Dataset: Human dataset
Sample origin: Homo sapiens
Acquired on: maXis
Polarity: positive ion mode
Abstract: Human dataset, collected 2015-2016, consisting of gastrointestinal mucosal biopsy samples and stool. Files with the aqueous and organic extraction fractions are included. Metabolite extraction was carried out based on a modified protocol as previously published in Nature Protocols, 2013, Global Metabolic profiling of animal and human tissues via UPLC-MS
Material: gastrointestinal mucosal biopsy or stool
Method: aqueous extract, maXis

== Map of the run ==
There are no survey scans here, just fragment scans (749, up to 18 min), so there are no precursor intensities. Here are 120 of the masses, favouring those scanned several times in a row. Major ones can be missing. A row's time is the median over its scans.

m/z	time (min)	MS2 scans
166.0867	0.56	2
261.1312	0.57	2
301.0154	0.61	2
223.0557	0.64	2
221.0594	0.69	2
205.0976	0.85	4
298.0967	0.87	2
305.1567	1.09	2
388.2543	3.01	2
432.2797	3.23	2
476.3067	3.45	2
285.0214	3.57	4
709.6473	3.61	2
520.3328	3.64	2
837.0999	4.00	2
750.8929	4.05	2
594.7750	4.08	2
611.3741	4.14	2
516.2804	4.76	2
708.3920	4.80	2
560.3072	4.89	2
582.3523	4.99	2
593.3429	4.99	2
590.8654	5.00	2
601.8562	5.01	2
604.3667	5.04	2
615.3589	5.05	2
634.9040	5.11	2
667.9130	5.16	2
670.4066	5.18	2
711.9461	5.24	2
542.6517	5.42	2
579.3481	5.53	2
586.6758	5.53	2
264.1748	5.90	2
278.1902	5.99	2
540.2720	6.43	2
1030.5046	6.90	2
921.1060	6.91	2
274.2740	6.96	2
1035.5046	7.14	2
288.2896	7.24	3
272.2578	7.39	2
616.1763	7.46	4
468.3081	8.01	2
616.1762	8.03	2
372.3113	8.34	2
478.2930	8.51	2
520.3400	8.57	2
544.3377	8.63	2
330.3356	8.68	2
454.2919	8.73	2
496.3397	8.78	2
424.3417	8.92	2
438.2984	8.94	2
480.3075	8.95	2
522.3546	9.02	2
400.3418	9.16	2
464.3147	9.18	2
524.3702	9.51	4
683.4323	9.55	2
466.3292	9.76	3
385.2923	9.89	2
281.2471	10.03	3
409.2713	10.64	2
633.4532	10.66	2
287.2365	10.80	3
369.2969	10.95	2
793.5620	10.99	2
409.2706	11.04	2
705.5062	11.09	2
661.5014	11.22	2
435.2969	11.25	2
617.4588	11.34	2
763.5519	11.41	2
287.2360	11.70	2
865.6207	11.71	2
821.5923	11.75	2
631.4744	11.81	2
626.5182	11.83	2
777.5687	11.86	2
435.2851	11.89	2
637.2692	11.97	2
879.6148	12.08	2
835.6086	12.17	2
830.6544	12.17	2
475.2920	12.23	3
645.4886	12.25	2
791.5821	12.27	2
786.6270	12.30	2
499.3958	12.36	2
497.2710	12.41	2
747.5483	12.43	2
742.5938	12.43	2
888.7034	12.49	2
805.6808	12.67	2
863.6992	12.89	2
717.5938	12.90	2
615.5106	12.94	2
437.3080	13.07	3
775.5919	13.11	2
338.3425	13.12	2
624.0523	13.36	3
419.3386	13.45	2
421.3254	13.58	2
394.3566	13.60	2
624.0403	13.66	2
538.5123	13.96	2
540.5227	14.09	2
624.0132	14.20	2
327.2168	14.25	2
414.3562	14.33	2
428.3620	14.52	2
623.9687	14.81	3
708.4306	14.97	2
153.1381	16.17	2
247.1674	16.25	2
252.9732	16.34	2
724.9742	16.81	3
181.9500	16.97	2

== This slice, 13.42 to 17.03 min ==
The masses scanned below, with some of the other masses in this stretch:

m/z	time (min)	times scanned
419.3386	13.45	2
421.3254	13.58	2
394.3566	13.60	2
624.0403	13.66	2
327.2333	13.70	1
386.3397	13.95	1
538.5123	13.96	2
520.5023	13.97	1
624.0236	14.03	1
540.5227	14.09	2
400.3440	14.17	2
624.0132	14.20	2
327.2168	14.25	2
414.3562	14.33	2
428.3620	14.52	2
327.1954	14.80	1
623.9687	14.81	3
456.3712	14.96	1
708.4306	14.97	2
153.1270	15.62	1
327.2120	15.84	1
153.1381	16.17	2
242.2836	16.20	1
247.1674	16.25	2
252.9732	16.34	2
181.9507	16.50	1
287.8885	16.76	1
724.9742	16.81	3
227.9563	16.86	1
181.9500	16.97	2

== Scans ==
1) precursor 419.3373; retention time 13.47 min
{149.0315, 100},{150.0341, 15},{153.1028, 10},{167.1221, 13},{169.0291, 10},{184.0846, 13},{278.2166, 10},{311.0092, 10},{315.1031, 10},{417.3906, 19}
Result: By mass alone: 153.1028 C8H13N2O+.

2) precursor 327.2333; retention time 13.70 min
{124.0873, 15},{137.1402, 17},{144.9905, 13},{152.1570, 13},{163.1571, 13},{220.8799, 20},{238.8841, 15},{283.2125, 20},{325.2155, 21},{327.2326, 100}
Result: Best ion formula, uncertain: C22H31O2+. A better scan would help confirm this. Some main peaks are unassigned, so the spectrum may be mixed.

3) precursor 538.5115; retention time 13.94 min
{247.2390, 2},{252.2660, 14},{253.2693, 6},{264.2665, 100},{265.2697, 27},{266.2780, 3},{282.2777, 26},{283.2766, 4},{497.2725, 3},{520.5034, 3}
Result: Candidate ion formulas, none certain: C36H64N3+, score 0.10.

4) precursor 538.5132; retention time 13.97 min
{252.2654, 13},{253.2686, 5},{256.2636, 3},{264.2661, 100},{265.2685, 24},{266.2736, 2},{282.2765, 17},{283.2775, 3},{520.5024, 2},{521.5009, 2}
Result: Likely the lipid Cer 34:1;O2 (C34H67NO3, [M+H]+). A better scan would help confirm this.
Peaks: 264.2661 C18H34N+; 282.2765 C18H36NO+

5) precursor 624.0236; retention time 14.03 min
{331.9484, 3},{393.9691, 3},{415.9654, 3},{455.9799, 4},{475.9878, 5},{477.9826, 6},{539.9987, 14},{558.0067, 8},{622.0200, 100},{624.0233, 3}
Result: Reads as inorganic or metal-containing ion. A better scan would help confirm this.

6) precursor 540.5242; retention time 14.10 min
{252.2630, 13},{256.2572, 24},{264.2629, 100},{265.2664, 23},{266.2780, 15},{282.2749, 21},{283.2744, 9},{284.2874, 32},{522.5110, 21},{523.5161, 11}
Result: Best ion formula, uncertain: C34H68NO3+. What was isolated is the M+2 isotope of that ion.

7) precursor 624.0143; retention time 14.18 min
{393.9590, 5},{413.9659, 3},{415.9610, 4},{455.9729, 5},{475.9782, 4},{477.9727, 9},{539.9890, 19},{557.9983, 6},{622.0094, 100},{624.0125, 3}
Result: Reads as inorganic or metal-containing ion.

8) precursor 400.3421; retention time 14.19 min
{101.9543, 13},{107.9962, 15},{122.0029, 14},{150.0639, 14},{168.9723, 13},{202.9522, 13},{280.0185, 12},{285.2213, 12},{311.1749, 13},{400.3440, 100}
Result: Best ion formula, uncertain: C23H46NO4+. Some main peaks are unassigned, so the spectrum may be mixed.

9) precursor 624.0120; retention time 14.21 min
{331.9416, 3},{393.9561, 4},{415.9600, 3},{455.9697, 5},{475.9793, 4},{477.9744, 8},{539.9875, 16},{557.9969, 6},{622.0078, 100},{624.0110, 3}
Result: Reads as inorganic or metal-containing ion.

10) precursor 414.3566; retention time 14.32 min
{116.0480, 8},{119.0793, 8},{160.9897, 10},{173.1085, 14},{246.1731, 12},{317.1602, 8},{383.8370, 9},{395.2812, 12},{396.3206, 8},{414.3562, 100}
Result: Best ion formula, uncertain: C24H48NO4+.

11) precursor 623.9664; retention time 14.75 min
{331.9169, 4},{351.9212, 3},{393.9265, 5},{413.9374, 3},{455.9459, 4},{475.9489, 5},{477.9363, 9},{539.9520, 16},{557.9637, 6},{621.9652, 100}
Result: Reads as inorganic or metal-containing ion.

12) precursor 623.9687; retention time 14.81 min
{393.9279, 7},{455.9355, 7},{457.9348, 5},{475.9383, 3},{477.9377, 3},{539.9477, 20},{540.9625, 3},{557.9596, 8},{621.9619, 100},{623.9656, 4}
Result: Reads as inorganic or metal-containing ion.

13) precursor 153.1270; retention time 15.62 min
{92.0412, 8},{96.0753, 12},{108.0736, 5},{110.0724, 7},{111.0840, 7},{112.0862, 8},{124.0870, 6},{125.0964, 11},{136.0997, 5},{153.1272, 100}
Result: Best ion formula, uncertain: C10H17O+.

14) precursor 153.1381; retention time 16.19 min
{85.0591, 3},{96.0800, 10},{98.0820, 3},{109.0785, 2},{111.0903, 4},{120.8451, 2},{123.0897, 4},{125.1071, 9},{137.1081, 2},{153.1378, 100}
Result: The ion is C9H17N2+.

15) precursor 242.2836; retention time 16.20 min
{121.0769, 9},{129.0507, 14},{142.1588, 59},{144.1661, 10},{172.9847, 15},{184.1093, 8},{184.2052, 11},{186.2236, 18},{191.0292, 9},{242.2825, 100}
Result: Tentatively Tetrabutylammonium, CCCC[N+](CCCC)(CCCC)CCCC (C16H36N, [M]+).

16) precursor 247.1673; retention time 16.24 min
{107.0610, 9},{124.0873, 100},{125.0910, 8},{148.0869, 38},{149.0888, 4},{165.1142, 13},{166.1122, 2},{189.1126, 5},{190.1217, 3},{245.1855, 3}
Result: Best ion formula, uncertain: C12H19N6+.
Peaks: 107.0610 C6H7N2+ (loss of C6H12N4); 124.0873 C6H10N3+ (loss of C6H9N3); 148.0869 C8H10N3+ (loss of C4H9N3); 165.1142 C8H13N4+ (loss of C4H6N2); 189.1126 C10H13N4+ (loss of C2H6N2)

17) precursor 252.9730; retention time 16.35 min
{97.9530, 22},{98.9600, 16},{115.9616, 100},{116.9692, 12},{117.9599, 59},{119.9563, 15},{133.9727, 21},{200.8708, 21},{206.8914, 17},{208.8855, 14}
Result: Reads as inorganic or metal-containing ion. A better scan would help confirm this.

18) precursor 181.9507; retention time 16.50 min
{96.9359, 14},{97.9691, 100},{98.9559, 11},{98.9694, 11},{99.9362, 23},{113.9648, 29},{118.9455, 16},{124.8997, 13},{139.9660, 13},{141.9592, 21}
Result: Reads as inorganic or metal-containing ion. A better scan would help confirm this.

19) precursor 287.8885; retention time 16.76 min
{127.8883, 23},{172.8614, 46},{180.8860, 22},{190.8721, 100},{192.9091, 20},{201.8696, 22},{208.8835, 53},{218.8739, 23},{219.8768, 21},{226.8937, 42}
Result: Reads as inorganic or metal-containing ion. A better scan would help confirm this.

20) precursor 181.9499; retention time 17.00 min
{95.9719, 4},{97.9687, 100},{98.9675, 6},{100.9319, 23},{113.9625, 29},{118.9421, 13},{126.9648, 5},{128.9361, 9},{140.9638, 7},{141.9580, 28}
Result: Reads as inorganic or metal-containing ion.

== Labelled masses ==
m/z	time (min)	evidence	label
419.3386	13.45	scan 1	unlabelled
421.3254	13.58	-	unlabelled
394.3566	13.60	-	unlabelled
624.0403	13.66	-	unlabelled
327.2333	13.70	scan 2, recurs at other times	tentatively C22H31O2+ (the spectrum may be mixed) (perhaps background, or a peak's tail)
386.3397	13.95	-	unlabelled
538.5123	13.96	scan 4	likely Cer 34:1;O2, C34H67NO3 [M+H]+
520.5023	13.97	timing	probably [M+H-H2O]+ of the molecule that gives 538.5123 (likely Cer 34:1;O2)
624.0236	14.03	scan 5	probably an inorganic or metal-containing ion
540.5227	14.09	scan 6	perhaps an isotope peak of C34H68NO3+
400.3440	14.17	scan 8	tentatively C23H46NO4+ (the spectrum may be mixed)
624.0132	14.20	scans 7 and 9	probably an inorganic or metal-containing ion
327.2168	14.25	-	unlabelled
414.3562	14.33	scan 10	tentatively C24H48NO4+
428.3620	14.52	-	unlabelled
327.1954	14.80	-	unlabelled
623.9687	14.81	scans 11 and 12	probably an inorganic or metal-containing ion
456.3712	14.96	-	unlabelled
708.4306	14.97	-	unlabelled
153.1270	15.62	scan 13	tentatively C10H17O+
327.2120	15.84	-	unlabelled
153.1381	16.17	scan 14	probably C9H17N2+
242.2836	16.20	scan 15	tentatively Tetrabutylammonium, C16H36N [M]+, usually a lab contaminant
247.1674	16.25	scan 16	tentatively C12H19N6+
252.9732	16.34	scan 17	probably an inorganic or metal-containing ion
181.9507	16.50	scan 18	probably an inorganic or metal-containing ion
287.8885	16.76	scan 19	probably an inorganic or metal-containing ion
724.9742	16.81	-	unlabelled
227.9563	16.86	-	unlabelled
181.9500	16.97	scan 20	probably an inorganic or metal-containing ion

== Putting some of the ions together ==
- At 13.96 min, 2 masses probably come from one molecule, likely Cer 34:1;O2 (C34H67NO3): 538.5123 [M+H]+ and 520.5023 [M+H-H2O]+.